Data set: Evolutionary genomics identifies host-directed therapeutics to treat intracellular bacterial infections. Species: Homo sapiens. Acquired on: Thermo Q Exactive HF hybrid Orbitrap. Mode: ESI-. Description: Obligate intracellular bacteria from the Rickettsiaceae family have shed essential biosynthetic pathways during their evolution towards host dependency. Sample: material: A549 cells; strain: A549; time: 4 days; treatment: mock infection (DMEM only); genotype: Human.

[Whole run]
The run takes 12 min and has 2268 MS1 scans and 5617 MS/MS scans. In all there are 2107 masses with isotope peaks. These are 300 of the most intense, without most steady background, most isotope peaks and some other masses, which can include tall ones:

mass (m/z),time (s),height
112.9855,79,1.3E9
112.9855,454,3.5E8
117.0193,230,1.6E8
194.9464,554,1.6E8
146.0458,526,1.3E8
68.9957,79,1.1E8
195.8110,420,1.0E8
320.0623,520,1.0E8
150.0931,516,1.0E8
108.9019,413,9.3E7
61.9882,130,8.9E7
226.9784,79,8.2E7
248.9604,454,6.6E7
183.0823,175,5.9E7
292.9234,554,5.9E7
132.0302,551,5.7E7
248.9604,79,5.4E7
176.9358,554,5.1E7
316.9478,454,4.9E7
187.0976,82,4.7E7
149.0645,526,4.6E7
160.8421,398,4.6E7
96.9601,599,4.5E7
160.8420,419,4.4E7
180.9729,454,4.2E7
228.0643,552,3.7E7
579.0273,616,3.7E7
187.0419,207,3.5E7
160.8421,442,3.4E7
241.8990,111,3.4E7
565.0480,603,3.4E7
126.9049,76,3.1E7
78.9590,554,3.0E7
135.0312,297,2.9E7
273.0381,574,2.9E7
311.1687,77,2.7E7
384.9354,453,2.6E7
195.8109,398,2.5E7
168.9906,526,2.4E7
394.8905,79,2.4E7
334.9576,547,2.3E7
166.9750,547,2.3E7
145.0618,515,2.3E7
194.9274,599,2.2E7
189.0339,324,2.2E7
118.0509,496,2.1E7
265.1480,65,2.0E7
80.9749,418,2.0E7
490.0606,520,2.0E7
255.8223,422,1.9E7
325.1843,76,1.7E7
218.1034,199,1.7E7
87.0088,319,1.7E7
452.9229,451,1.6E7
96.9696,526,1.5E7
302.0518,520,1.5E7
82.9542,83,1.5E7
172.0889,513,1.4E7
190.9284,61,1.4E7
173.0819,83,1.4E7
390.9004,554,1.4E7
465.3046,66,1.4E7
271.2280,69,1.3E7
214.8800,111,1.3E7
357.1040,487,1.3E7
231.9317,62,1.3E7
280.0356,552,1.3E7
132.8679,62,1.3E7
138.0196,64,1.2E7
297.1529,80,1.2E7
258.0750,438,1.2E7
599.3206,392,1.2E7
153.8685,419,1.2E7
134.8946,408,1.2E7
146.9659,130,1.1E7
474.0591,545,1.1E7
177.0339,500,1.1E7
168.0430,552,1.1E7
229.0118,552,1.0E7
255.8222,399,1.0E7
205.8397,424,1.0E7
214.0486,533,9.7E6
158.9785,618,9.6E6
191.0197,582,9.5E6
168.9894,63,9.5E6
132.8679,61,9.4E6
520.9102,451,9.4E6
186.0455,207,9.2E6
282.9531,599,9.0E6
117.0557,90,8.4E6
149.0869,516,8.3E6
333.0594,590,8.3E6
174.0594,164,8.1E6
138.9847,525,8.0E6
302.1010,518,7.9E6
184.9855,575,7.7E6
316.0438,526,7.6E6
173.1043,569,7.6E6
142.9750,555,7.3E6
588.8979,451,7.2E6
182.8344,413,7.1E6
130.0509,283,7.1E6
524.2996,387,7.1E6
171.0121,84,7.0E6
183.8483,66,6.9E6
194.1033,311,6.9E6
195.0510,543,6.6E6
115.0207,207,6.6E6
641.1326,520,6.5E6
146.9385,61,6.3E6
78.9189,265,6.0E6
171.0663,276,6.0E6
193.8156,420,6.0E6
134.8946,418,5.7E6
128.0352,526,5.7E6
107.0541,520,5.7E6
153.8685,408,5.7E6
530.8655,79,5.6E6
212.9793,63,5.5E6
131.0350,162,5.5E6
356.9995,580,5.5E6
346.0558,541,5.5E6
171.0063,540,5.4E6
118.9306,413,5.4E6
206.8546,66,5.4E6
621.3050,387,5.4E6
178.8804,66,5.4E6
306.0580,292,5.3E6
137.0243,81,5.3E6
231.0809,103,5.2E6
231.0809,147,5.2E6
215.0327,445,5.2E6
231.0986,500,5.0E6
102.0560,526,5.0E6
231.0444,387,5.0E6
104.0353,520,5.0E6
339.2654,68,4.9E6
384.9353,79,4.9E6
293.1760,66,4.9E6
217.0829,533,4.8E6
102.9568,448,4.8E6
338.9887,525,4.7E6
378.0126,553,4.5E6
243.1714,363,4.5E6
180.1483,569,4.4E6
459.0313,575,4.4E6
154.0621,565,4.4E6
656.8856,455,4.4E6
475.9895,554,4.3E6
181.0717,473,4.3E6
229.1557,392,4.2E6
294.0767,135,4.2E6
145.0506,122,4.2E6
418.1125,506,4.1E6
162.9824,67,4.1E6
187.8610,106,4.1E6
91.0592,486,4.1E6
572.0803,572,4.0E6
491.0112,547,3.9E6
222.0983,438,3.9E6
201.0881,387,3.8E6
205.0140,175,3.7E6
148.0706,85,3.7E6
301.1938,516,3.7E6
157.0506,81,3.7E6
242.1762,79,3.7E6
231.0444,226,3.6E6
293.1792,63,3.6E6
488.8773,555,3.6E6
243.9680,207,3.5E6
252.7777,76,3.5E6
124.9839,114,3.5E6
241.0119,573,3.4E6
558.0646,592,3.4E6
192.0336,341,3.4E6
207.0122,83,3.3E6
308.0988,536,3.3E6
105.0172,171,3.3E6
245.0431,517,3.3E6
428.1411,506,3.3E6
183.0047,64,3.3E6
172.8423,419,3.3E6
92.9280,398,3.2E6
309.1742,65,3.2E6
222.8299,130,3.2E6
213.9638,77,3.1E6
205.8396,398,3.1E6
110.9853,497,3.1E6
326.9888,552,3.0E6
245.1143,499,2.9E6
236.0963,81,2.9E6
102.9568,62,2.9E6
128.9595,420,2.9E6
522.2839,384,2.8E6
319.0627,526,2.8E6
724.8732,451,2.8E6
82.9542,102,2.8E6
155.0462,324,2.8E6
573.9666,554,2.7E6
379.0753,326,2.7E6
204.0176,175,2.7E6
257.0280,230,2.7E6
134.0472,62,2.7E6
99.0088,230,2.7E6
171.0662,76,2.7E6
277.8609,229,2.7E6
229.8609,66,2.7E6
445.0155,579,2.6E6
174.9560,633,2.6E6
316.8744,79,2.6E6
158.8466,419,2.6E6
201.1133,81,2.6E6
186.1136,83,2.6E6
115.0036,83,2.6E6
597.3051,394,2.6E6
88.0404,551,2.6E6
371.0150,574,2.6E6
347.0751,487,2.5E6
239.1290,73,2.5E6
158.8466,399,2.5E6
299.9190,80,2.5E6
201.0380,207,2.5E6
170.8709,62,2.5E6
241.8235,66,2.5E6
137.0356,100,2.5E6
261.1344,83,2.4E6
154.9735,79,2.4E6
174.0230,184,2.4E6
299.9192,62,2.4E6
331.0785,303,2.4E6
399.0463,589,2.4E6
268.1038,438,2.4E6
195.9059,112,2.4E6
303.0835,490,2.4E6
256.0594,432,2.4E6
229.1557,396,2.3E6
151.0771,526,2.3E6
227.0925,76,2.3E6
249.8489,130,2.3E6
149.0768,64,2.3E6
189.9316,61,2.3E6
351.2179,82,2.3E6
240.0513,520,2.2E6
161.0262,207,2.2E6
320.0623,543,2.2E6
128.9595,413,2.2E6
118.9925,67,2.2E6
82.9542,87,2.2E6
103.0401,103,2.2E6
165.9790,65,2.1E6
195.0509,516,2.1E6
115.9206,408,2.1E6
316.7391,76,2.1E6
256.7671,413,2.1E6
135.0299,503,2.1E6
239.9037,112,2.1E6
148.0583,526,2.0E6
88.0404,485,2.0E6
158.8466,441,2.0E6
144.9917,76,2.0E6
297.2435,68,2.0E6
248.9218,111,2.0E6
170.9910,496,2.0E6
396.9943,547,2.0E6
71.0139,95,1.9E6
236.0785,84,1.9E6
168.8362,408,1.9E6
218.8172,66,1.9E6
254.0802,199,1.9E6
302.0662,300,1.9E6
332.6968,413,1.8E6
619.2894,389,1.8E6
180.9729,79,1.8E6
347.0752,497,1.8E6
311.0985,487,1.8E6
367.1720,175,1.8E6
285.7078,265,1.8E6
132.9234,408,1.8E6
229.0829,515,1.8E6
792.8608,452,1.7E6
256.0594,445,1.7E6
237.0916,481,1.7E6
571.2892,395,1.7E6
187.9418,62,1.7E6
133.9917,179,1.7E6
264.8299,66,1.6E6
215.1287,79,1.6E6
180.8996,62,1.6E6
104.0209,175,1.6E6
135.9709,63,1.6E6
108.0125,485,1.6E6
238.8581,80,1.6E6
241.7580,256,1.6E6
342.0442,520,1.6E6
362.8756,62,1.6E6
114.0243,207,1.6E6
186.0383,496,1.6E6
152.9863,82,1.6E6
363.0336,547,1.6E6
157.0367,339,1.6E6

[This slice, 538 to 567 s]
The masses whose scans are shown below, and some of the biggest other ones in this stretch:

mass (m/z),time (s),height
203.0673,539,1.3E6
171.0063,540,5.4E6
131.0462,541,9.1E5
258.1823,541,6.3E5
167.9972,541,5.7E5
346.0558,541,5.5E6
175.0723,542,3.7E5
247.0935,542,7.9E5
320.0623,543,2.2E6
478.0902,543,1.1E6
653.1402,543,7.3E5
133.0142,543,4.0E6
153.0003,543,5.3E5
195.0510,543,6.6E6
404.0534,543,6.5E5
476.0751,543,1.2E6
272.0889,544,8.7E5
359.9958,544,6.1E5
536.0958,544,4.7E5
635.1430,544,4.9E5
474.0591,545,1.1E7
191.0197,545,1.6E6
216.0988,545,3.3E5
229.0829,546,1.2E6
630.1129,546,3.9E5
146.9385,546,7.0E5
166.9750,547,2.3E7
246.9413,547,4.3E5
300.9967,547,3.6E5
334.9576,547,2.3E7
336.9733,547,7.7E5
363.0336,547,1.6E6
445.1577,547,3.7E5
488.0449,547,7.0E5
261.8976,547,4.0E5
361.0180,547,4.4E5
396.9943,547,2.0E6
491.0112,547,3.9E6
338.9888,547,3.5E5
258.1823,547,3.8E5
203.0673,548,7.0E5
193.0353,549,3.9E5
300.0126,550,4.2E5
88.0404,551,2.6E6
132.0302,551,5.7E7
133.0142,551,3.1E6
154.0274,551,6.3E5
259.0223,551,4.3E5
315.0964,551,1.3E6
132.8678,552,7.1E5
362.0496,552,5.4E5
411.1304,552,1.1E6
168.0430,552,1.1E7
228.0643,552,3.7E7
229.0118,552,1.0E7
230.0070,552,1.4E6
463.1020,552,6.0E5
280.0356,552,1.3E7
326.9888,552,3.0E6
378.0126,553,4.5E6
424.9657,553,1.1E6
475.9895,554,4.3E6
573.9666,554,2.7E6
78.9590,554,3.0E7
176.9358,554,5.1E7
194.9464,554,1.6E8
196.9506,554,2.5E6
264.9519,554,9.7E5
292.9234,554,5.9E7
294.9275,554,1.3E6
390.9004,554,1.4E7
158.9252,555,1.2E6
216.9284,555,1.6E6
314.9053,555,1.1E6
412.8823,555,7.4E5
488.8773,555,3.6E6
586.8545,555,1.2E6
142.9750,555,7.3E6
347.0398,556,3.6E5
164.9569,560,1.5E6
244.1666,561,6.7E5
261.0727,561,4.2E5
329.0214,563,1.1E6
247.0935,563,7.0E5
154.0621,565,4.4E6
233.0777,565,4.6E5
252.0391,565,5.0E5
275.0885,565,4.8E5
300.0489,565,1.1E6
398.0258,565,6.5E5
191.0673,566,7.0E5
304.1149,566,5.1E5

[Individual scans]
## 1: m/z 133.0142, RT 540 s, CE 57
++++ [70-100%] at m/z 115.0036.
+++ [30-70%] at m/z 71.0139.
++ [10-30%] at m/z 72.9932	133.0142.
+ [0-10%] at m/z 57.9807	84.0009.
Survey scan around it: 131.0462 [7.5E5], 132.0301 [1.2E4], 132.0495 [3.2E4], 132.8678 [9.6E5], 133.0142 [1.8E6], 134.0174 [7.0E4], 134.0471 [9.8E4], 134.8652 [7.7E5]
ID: The ion is C4H5O5-. Confidence 1.00.
Peak formulas, by exact mass:
  71.0139 C3H3O2- (loss of CH2O3)
  72.9932 C2HO3- (loss of C2H4O2)
  115.0036 C4H3O4- (loss of H2O)
  133.0142 precursor

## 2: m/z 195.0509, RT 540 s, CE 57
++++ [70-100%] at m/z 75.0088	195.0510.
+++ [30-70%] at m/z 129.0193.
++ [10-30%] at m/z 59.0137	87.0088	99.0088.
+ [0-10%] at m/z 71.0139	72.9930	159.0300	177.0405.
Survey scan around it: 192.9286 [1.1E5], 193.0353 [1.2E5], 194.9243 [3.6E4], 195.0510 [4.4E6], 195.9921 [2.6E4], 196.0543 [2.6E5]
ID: [M-H]- of C6H12O7. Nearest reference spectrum Gluconic acid, O=C(O)C(O)C(O)C(O)C(O)CO; the fit is partial, so an isomer is as likely. No standard was run, so an isomer is possible.
Peak formulas, by exact mass:
  59.0137 C2H3O2-
  71.0139 C3H3O2-
  72.9930 C2HO3-
  75.0088 C2H3O3-
  87.0088 C3H3O3-
  99.0088 C4H3O3-
  129.0193 C5H5O4-
  159.0300 C6H7O5- (loss of 2 H2O)
  177.0405 C6H9O6- (loss of H2O)
  195.0510 precursor

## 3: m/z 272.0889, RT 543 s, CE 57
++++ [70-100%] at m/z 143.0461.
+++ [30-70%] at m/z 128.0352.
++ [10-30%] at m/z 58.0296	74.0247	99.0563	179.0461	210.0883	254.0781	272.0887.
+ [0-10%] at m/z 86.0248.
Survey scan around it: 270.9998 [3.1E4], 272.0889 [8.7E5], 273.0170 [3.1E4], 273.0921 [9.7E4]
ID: The ion is C10H14N3O6-. Confidence 1.00.
Peak formulas, by exact mass:
  58.0296 C2H4NO-
  74.0247 C2H4NO2-
  86.0248 C3H4NO2-
  99.0563 C4H7N2O-
  128.0352 C5H6NO3-
  143.0461 C5H7N2O3-
  179.0461 C8H7N2O3- (loss of C2H7NO3)
  210.0883 C9H12N3O3- (loss of CH2O3)
  254.0781 C10H12N3O5- (loss of H2O)
  272.0887 precursor

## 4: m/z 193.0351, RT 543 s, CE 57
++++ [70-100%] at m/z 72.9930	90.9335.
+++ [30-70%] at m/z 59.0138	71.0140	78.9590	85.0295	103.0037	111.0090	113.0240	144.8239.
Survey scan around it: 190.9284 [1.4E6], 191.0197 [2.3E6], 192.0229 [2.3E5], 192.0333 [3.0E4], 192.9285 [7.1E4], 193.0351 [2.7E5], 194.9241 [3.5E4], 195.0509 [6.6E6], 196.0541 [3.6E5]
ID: The ion is C6H9O7-. Confidence 1.00.
Peak formulas, by exact mass:
  59.0138 C2H3O2-
  71.0140 C3H3O2-
  72.9930 C2HO3-
  85.0295 C4H5O2-
  103.0037 C3H3O4- (loss of C3H6O3)
  111.0090 C5H3O3-
  113.0240 C5H5O3- (loss of CH4O4)

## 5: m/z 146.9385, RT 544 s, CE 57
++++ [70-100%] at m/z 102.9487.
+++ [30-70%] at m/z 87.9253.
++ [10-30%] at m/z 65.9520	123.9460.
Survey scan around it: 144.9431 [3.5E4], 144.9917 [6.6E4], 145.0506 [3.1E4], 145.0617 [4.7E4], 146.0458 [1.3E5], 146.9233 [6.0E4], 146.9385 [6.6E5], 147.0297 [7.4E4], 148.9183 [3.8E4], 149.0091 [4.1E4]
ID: Reads as inorganic or metal-containing ion. Confidence 0.80.

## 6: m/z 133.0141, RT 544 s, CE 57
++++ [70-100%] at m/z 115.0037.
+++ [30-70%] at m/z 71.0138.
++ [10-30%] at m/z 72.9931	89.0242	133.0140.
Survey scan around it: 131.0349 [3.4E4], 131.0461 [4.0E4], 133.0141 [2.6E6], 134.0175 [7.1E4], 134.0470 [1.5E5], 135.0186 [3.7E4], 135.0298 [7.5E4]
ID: The ion is C4H5O5-. Confidence 1.00.
Peak formulas, by exact mass:
  71.0138 C3H3O2- (loss of CH2O3)
  72.9931 C2HO3- (loss of C2H4O2)
  89.0242 C3H5O3- (loss of CO2)
  115.0037 C4H3O4- (loss of H2O)
  133.0140 precursor

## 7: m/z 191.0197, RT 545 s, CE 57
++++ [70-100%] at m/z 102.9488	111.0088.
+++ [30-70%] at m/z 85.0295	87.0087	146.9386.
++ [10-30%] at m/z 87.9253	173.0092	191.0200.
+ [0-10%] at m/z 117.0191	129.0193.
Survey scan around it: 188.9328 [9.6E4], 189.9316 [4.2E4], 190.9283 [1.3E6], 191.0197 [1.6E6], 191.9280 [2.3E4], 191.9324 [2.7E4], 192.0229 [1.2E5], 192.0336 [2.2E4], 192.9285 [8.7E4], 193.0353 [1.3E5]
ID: Likely formula C6H8O7 ([M-H]-, ion C6H7O7-). Confidence 1.00.
Peak formulas, by exact mass:
  85.0295 C4H5O2-
  87.0087 C3H3O3-
  111.0088 C5H3O3- (loss of CH4O4)
  117.0191 C4H5O4- (loss of C2H2O3)
  129.0193 C5H5O4- (loss of CH2O3)
  173.0092 C6H5O6- (loss of H2O)
  191.0200 precursor
Structure candidates for C6H8O7 [M-H]-, most likely first:
  Citric acid, O=C(O)CC(O)(CC(=O)O)C(=O)O (28%)
  Isocitric acid, O=C(O)CC(C(=O)O)C(O)C(=O)O (14%)
  2-(dioxiran-3-ylmethyl)-2-hydroxybutanedioic acid, O=C(O)CC(O)(CC1OO1)C(=O)O (3%)
  something else (55%)

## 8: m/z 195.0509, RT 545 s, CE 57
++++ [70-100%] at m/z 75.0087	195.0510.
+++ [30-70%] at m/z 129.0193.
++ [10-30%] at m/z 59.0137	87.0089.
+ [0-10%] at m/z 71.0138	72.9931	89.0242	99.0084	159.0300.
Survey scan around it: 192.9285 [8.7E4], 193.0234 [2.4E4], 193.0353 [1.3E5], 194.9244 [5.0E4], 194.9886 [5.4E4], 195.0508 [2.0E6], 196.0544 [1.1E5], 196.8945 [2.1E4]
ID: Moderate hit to Gluconic acid, O=C(O)C(O)C(O)C(O)C(O)CO; C6H12O7 as [M-H]-. The formula is firmer than the structure.
Peak formulas, by exact mass:
  59.0137 C2H3O2-
  71.0138 C3H3O2-
  72.9931 C2HO3-
  75.0087 C2H3O3-
  87.0089 C3H3O3-
  89.0242 C3H5O3-
  99.0084 C4H3O3-
  129.0193 C5H5O4-
  159.0300 C6H7O5- (loss of 2 H2O)
  195.0510 precursor

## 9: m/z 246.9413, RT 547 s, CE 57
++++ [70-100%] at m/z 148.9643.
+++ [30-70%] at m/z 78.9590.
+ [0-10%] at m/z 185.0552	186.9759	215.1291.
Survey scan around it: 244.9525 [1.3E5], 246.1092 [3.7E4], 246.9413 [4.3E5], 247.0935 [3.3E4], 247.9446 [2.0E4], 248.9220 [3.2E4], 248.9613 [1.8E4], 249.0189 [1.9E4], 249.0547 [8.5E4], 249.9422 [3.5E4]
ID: Likely formula C3H6O9P2 ([M-H]-, ion C3H5O9P2-). Confidence 0.98.
Peak formulas, by exact mass:
  78.9590 O3P-
  148.9643 C3H2O5P- (loss of H3PO4)
Structure candidates for C3H6O9P2 [M-H]-, most likely first:
  2-[hydroxy(phosphonooxy)phosphoryl]oxyprop-2-enoic acid, C=C(OP(=O)(O)OP(=O)(O)O)C(=O)O (22%)
  cDPG, O=C(O)C1COP(=O)(O)OP(=O)(O)O1 (4%)
  something else (74%)

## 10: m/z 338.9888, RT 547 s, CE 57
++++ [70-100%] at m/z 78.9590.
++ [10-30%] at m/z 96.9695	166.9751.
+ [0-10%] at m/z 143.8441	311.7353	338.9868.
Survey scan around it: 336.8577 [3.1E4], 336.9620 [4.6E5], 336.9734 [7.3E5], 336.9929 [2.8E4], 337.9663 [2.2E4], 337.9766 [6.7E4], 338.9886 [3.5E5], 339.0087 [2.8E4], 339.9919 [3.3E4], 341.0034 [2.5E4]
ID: Likely formula C6H14O12P2 ([M-H]-, ion C6H13O12P2-). Confidence 0.86. Class: Organooxygen compounds.
Peak formulas, by exact mass:
  78.9590 O3P-
  96.9695 H2O4P-
  166.9751 C3H4O6P-
  338.9868 precursor
Structure candidates for C6H14O12P2 [M-H]-, most likely first:
  1,6-di-O-phosphono-fructose, O=C(COP(=O)(O)O)C(O)C(O)C(O)COP(=O)(O)O (11%)
  Fosfructose, O=P(O)(O)OCC1OC(O)(COP(=O)(O)O)C(O)C1O (8%)
  Fructose 2,6-bisphosphate, O=P(O)(O)OCC1OC(CO)(OP(=O)(O)O)C(O)C1O (5%)
  Glucose-1,6-diphosphate, O=P(O)(O)OCC1OC(OP(=O)(O)O)C(O)C(O)C1O (4%)
  something else (72%)

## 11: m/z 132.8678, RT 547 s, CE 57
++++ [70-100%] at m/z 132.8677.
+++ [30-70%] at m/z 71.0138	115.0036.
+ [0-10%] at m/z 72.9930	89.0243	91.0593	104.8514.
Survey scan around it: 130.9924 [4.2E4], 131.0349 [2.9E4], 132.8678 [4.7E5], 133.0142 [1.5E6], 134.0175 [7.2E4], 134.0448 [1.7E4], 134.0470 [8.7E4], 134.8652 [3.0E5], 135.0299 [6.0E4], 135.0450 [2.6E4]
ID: Not annotated. The spectrum may be mixed.

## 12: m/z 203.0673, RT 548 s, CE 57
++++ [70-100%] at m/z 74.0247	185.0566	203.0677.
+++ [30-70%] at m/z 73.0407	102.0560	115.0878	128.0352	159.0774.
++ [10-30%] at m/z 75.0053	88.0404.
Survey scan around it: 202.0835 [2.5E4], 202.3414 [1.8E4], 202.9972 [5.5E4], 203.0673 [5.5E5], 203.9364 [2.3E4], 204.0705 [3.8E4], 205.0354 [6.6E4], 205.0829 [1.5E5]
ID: [M-H]- of C7H12N2O5; probably glycyl-glutamate, NCC(=O)NC(CCC(=O)O)C(=O)O or a near isomer. Confidence 0.77.
Peak formulas, by exact mass:
  73.0407 C2H5N2O-
  74.0247 C2H4NO2-
  88.0404 C3H6NO2-
  102.0560 C4H8NO2-
  115.0878 C5H11N2O- (loss of C2O4)
  128.0352 C5H6NO3- (loss of C2H5NO2)
  159.0774 C6H11N2O3- (loss of CO2)
  185.0566 C7H9N2O4- (loss of H2O)
  203.0677 precursor

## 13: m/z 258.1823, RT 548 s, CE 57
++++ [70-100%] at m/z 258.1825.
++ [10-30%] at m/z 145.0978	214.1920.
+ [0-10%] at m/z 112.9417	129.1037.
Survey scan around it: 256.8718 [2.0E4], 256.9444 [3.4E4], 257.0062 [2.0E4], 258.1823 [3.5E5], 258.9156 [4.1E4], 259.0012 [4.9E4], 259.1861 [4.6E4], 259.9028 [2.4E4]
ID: Likely formula C12H25N3O3 ([M-H]-, ion C12H24N3O3-). Confidence 0.99.
Peak formulas, by exact mass:
  129.1037 C6H13N2O-
  145.0978 C6H13N2O2-
  214.1920 C11H24N3O- (loss of CO2)
  258.1825 precursor
Structure candidates for C12H25N3O3 [M-H]-, most likely first:
  isoleucyl-lysine, CCC(C)C(N)C(=O)NC(CCCCN)C(=O)O (19%)
  leucyllysine, CC(C)CC(N)C(=O)NC(CCCCN)C(=O)O (12%)
  2-amino-6-(6-aminohexanoylamino)hexanoic acid, NCCCCCC(=O)NCCCCC(N)C(=O)O (4%)
  something else (65%)

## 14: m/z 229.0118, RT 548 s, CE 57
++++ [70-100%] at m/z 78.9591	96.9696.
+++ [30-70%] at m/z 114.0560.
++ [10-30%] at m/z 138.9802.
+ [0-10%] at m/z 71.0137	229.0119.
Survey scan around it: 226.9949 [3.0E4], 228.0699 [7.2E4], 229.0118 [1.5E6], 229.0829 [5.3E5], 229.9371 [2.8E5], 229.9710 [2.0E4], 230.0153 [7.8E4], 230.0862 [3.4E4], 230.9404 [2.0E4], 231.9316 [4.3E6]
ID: Tentatively Ribose-5-phosphate, O=CC(O)C(O)C(O)COP(=O)(O)O (C5H11O8P, [M-H]-). Confidence 0.58.
Peak formulas, by exact mass:
  78.9591 O3P-
  96.9696 H2O4P-
  138.9802 C2H4O5P- (loss of C3H6O3)
  229.0119 precursor
Structure candidates for C5H11O8P [M-H]-, most likely first:
  Ribose-5-phosphate, O=CC(O)C(O)C(O)COP(=O)(O)O (58%)
  Ribose 5-phosphate, O=P(O)(O)OCC1OC(O)C(O)C1O (8%)
  something else (34%)

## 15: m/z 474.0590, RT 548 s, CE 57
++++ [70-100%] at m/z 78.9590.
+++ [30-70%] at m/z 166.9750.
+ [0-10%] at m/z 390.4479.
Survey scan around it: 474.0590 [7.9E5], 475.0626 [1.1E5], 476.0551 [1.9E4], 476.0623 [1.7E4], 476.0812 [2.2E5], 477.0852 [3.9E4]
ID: Candidate ion formulas, none certain: C21H17NO10P-, score 0.15; C13H21N3O12PS-, score 0.11.

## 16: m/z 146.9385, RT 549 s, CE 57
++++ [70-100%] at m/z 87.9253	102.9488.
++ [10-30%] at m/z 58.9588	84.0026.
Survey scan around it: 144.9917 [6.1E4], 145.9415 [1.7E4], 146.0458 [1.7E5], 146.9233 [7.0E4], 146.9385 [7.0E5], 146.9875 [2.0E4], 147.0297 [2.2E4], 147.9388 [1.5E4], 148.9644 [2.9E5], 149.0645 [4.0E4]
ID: Likely iron adduct ion: FeC2H3O4-. A better scan would help confirm this. Confidence 0.94.

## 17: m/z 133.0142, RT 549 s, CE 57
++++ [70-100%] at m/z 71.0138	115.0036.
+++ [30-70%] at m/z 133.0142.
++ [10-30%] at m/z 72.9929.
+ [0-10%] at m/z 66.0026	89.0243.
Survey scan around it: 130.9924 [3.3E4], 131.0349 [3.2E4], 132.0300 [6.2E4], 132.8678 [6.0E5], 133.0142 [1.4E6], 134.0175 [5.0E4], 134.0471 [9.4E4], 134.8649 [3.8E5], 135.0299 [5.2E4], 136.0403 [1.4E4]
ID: The ion is C4H5O5-. Confidence 1.00.
Peak formulas, by exact mass:
  71.0138 C3H3O2- (loss of CH2O3)
  72.9929 C2HO3- (loss of C2H4O2)
  89.0243 C3H5O3- (loss of CO2)
  115.0036 C4H3O4- (loss of H2O)
  133.0142 precursor

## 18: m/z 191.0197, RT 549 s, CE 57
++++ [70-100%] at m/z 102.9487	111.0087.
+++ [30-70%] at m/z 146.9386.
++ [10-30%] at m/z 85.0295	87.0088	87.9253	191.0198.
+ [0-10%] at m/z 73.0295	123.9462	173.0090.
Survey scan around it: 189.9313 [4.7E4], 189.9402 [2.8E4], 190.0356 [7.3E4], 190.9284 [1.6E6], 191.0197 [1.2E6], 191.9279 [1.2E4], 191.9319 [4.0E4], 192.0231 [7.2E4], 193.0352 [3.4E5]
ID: Likely formula C6H8O7 ([M-H]-, ion C6H7O7-). Much of the strong signal is not assigned to this ion. The spectrum may be mixed.

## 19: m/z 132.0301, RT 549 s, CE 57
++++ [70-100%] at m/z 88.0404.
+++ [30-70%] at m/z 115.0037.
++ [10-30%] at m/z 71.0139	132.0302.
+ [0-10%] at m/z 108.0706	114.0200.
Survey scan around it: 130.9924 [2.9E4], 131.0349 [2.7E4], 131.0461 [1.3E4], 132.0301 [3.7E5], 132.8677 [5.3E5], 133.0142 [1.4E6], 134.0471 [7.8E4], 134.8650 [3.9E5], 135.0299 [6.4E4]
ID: The ion is C4H6NO4-. Confidence 1.00.
Peak formulas, by exact mass:
  71.0139 C3H3O2- (loss of CH3NO2)
  88.0404 C3H6NO2- (loss of CO2)
  114.0200 C4H4NO3- (loss of H2O)
  115.0037 C4H3O4- (loss of NH3)
  132.0302 precursor

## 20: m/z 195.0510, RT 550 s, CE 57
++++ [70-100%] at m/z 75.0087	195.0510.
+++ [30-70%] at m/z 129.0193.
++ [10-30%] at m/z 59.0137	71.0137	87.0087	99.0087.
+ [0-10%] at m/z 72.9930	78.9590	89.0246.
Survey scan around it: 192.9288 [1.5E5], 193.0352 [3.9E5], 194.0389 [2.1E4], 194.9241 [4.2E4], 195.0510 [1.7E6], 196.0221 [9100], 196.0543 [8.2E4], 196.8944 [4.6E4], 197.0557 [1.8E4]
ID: Formula C6H12O7, ion [M-H]-. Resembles Gluconic acid (O=C(O)C(O)C(O)C(O)C(O)CO) but not peak for peak; possibly an isomer.
Peak formulas, by exact mass:
  59.0137 C2H3O2-
  71.0137 C3H3O2-
  72.9930 C2HO3-
  75.0087 C2H3O3-
  87.0087 C3H3O3-
  89.0246 C3H5O3-
  99.0087 C4H3O3-
  129.0193 C5H5O4-
  195.0510 precursor

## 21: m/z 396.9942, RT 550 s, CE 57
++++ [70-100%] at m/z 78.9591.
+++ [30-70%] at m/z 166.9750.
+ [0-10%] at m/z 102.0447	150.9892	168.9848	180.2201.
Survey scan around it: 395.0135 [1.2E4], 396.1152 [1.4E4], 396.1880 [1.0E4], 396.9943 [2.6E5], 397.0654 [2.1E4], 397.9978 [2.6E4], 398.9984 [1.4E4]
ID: Reads as inorganic or metal-containing ion. Confidence 0.65.

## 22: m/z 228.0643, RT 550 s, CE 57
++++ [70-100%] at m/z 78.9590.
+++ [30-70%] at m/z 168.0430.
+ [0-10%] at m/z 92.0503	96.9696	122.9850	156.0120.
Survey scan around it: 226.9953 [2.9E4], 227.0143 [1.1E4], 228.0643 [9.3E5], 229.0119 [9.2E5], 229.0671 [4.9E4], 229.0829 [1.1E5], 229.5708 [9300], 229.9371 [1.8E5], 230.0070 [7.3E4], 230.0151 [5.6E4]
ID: The ion is C6H15NO6P-. Confidence 1.00.
Peak formulas, by exact mass:
  78.9590 O3P-
  96.9696 H2O4P-
  122.9850 C2H4O4P-
  168.0430 C4H11NO4P- (loss of C2H4O2)

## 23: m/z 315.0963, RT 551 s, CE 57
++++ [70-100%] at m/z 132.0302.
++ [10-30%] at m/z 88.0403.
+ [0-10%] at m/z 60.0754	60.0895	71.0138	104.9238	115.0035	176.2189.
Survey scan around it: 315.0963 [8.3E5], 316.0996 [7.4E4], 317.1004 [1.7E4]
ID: Candidate ion formulas, none certain: C9H20N2O8P-, score 0.57. If C9H20N2O8P-: peaks explained: 132.0302 C4H6NO4-, 115.0035 C4H3O4-, 88.0403 C3H6NO2-, 71.0138 C3H3O2-.

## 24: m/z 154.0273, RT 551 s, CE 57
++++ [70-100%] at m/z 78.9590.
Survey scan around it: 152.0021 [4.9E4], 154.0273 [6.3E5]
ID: Likely formula C3H10NO4P ([M-H]-, ion C3H9NO4P-). Confidence 0.93.
Peak formulas, by exact mass:
  78.9590 O3P- (loss of C3H9NO)
Structure candidates for C3H10NO4P [M-H]-, most likely first:
  N-Methylethanolamine phosphate, CNCCOP(=O)(O)O (11%)
  2-aminoethyl methyl hydrogen phosphate, COP(=O)(O)OCCN (5%)
  something else (84%)

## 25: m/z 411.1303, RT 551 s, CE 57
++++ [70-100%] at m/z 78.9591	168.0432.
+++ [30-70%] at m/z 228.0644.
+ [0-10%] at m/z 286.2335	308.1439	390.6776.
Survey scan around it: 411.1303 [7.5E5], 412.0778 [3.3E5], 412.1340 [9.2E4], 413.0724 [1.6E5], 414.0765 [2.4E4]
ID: Candidate ion formulas, none certain: C11H29N2O10P2-, score 0.23.

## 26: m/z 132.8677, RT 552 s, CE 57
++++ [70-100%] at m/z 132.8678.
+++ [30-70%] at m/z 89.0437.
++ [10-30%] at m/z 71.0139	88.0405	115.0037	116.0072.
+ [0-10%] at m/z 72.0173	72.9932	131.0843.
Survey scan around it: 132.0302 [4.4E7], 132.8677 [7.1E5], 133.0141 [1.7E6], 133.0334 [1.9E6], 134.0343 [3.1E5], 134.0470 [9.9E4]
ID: Unknown. The spectrum may be mixed.

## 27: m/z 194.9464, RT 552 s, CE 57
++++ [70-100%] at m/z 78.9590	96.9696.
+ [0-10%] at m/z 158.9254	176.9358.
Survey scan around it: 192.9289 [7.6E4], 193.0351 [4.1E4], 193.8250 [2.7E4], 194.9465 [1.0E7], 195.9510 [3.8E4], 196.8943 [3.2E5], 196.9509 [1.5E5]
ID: Reads as inorganic or metal-containing ion. Confidence 0.80.

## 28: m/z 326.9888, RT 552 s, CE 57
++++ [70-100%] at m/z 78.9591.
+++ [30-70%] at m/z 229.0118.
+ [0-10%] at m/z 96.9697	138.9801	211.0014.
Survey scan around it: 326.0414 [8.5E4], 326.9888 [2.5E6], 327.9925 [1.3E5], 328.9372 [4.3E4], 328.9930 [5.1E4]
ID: Likely formula C5H14O12P2 ([M-H]-, ion C5H13O12P2-). Confidence 0.94.
Peak formulas, by exact mass:
  78.9591 O3P-
  96.9697 H2O4P-
  138.9801 C2H4O5P-
  229.0118 C5H10O8P- (loss of H3PO4)
Structure candidates for C5H14O12P2 [M-H]-, most likely first:
  O=P(O)(O)OCC(O)C(O)C(O)(O)COP(=O)(O)O (6%)
  O=P(O)(O)OCC(O)C(O)C(O)C(O)OP(=O)(O)O (in silico) (5%)
  something else (89%)

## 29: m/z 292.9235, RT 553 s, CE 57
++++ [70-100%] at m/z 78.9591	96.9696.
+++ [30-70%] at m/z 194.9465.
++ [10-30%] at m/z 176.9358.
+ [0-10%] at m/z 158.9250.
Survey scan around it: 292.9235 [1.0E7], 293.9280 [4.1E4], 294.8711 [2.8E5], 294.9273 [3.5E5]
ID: Reads as inorganic or metal-containing ion. Confidence 0.80.

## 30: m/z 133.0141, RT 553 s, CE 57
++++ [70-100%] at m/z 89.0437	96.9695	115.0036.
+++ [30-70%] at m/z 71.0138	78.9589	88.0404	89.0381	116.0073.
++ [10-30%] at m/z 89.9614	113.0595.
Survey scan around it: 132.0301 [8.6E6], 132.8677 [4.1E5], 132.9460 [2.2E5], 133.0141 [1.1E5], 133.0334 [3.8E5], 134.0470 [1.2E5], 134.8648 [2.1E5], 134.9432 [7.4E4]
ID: The ion is C4H5O5-. A better scan would help confirm this. The spectrum may be mixed.

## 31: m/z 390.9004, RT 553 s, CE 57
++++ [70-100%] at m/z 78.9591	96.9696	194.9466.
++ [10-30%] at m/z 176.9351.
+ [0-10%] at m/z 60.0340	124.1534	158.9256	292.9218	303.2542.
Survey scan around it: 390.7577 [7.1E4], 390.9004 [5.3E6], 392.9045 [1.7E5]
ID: Reads as inorganic or metal-containing ion. Confidence 0.80.

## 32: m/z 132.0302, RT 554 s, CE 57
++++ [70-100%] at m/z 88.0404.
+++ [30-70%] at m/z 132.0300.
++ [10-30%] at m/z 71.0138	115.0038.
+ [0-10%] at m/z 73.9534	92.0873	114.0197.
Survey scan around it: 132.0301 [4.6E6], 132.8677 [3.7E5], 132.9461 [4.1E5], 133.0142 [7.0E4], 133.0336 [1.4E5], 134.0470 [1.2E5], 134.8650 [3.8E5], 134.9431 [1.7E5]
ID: The ion is C4H6NO4-. Confidence 1.00. Class: Carboxylic acids and derivatives.
Peak formulas, by exact mass:
  71.0138 C3H3O2- (loss of CH3NO2)
  88.0404 C3H6NO2- (loss of CO2)
  114.0197 C4H4NO3- (loss of H2O)
  115.0038 C4H3O4- (loss of NH3)
  132.0300 precursor

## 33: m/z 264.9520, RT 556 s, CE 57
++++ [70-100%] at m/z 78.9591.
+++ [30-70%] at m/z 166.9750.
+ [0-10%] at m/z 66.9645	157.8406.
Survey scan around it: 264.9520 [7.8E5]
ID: Likely formula C3H8O10P2 ([M-H]-, ion C3H7O10P2-). Confidence 0.97.
Peak formulas, by exact mass:
  78.9591 O3P-
  166.9750 C3H4O6P- (loss of H3PO4)
Structure candidates for C3H8O10P2 [M-H]-, most likely first:
  1,3-Bisphosphoglyceric acid, O=C(OP(=O)(O)O)C(O)COP(=O)(O)O (21%)
  2,3-Bisphosphoglyceric acid, O=C(O)C(COP(=O)(O)O)OP(=O)(O)O (11%)
  something else (68%)

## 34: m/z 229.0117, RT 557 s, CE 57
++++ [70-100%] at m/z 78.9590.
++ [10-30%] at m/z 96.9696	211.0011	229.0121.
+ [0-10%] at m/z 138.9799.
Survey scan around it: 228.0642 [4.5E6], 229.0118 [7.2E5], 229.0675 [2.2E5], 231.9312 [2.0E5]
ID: Tentatively Ribose-5-phosphate, O=CC(O)C(O)C(O)COP(=O)(O)O (C5H11O8P, [M-H]-). Confidence 0.54.
Peak formulas, by exact mass:
  78.9590 O3P-
  96.9696 H2O4P-
  138.9799 C2H4O5P- (loss of C3H6O3)
  211.0011 C5H8O7P- (loss of H2O)
  229.0121 precursor
Structure candidates for C5H11O8P [M-H]-, most likely first:
  Ribose-5-phosphate, O=CC(O)C(O)C(O)COP(=O)(O)O (54%)
  Ribose 5-phosphate, O=P(O)(O)OCC1OC(O)C(O)C1O (8%)
  ribose 1-phosphate, O=P(O)(O)OC1OC(CO)C(O)C1O (6%)
  something else (32%)

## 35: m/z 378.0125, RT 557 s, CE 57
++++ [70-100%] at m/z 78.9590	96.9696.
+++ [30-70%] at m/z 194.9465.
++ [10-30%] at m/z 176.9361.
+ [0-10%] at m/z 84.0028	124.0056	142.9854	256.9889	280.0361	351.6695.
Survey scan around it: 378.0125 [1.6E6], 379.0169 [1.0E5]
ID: Reads as inorganic or metal-containing ion. Confidence 0.80.

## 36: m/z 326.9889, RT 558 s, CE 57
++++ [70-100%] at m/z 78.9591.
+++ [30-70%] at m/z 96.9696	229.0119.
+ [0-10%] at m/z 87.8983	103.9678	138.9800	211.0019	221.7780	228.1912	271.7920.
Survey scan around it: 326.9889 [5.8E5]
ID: The ion is C5H13O12P2-. Confidence 0.99.
Peak formulas, by exact mass:
  78.9591 O3P-
  96.9696 H2O4P-
  138.9800 C2H4O5P-
  229.0119 C5H10O8P- (loss of H3PO4)

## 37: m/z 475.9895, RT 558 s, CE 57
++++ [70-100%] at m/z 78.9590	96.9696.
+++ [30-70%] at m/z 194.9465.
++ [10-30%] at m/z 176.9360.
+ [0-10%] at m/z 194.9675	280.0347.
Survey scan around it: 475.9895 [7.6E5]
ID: Reads as inorganic or metal-containing ion. Confidence 0.80.

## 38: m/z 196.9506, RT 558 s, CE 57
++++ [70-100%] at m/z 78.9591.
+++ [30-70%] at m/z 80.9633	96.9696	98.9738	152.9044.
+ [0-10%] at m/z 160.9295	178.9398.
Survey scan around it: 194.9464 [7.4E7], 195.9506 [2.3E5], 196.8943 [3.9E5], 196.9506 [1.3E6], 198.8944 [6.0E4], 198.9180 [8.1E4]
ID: Reads as inorganic or metal-containing ion. Confidence 0.80.

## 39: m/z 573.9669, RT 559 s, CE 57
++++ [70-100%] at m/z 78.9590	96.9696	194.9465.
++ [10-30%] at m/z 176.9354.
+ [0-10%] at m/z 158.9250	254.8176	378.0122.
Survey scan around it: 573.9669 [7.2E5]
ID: Reads as inorganic or metal-containing ion. Confidence 0.80.

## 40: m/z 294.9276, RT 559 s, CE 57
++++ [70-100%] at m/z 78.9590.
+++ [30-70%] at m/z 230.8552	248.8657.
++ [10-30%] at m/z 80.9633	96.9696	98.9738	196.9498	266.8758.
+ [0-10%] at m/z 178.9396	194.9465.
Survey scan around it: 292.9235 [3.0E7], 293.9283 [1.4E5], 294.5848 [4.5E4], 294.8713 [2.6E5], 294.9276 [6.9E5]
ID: Reads as inorganic or metal-containing ion. Confidence 0.80.

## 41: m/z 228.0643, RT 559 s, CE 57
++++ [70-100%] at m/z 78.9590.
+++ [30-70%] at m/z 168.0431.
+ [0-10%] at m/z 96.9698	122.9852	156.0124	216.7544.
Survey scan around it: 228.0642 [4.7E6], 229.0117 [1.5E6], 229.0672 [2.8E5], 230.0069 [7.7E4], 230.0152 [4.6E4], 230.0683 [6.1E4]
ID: The ion is C6H15NO6P-. Confidence 1.00.
Peak formulas, by exact mass:
  78.9590 O3P-
  96.9698 H2O4P-
  122.9852 C2H4O4P-
  168.0431 C4H11NO4P- (loss of C2H4O2)

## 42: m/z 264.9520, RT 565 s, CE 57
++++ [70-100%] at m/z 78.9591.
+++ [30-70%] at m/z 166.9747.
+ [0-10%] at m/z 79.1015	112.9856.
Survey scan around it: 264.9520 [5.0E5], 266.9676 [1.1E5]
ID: 2,3-Bisphosphoglyceric acid, O=C(O)C(COP(=O)(O)O)OP(=O)(O)O or a close isomer (C3H8O10P2, [M-H]-). Confidence 0.91.
Peak formulas, by exact mass:
  78.9591 O3P-
  166.9747 C3H4O6P- (loss of H3PO4)
Structure candidates for C3H8O10P2 [M-H]-, most likely first:
  2,3-Bisphosphoglyceric acid, O=C(O)C(COP(=O)(O)O)OP(=O)(O)O (44%)
  1,3-Bisphosphoglyceric acid, O=C(OP(=O)(O)O)C(O)COP(=O)(O)O (18%)
  something else (38%)

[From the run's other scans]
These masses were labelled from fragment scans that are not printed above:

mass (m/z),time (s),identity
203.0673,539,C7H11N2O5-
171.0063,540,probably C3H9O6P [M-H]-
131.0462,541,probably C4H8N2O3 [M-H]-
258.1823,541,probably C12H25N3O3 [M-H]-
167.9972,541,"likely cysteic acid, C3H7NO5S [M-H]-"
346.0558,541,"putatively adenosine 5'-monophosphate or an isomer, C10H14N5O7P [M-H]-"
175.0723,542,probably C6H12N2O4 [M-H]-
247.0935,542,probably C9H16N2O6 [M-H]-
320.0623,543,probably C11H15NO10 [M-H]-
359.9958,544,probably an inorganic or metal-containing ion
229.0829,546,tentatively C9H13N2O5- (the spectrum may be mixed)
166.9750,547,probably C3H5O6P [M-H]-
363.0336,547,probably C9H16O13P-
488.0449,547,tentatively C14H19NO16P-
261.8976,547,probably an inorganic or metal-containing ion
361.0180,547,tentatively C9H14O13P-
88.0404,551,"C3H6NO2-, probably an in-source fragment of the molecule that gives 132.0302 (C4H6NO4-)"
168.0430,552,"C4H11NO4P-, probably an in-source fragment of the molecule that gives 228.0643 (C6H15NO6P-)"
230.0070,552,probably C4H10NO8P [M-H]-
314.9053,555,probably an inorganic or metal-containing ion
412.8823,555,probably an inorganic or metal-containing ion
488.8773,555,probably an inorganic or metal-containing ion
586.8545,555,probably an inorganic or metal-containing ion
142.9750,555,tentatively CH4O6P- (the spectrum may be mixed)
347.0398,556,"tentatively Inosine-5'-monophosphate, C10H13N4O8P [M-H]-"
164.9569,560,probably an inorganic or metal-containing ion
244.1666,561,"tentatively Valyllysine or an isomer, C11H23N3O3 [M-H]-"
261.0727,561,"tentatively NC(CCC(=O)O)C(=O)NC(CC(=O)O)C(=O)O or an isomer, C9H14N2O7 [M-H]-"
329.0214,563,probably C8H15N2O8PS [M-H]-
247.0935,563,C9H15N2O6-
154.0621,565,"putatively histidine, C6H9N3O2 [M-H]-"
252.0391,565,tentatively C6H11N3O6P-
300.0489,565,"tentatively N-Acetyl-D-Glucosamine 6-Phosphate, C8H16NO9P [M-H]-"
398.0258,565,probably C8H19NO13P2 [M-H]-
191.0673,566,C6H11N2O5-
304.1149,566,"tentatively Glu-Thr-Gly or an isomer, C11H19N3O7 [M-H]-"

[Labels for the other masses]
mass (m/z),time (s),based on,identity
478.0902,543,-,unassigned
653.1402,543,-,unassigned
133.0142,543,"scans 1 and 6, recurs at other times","C4H5O5- (perhaps background, or a peak's tail)"
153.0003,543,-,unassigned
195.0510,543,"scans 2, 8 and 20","tentatively Gluconic acid or an isomer, C6H12O7 [M-H]-"
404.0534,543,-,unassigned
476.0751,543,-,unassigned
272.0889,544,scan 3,C10H14N3O6-
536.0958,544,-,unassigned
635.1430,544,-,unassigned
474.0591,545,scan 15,unassigned
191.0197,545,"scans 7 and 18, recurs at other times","probably C6H8O7 [M-H]- (perhaps background, or a peak's tail)"
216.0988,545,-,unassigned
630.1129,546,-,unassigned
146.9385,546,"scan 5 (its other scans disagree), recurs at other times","probably an inorganic or metal-containing ion (perhaps background, or a peak's tail)"
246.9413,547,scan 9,probably C3H6O9P2 [M-H]-
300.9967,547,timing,probably [M-H]- of the molecule that gives 361.0180 (tentatively C7H11O11P)
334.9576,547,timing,probably [2M-H]- of the molecule that gives 166.9750 (C3H5O6P)
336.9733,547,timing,probably [M+Cl]- of the molecule that gives 361.0180 (tentatively C7H11O11P)
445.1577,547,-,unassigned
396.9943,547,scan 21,probably an inorganic or metal-containing ion
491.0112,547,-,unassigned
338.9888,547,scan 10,probably C6H14O12P2 [M-H]-
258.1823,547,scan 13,probably C12H25N3O3 [M-H]-
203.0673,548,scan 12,"likely glycyl-glutamate or an isomer, C7H12N2O5 [M-H]-"
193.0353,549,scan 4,C6H9O7-
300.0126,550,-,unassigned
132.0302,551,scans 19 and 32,C4H6NO4-
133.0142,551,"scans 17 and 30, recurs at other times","C4H5O5- (perhaps background, or a peak's tail)"
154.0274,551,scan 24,probably C3H10NO4P [M-H]-
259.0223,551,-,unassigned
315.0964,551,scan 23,unassigned
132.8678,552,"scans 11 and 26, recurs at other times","unassigned (perhaps background, or a peak's tail)"
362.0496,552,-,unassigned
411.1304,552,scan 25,unassigned
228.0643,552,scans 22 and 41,C6H15NO6P-
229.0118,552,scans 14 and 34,"tentatively Ribose-5-phosphate, C5H11O8P [M-H]-"
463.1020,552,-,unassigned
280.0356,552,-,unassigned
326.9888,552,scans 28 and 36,probably C5H14O12P2 [M-H]-
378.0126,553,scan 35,probably an inorganic or metal-containing ion
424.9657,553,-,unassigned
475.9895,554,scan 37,probably an inorganic or metal-containing ion
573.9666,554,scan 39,probably an inorganic or metal-containing ion
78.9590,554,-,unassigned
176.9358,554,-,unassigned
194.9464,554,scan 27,probably an inorganic or metal-containing ion
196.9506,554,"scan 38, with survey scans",probably an isotope peak of 194.9464
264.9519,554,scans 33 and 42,"2,3-Bisphosphoglyceric acid or an isomer, C3H8O10P2 [M-H]-"
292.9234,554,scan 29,probably an inorganic or metal-containing ion
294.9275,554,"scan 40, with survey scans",probably an isotope peak of 292.9234
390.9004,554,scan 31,probably an inorganic or metal-containing ion
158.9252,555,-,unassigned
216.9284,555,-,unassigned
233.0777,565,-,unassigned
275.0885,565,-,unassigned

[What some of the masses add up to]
- At 547 s, 2 masses probably come from one molecule, C3H5O6P: 166.9750 [M-H]- and 334.9576 [2M-H]-.
- At 547 s, 3 masses probably come from one molecule, C7H11O11P: 361.0180 [M+CH3COO]-, 300.9967 [M-H]- and 336.9733 [M+Cl]-.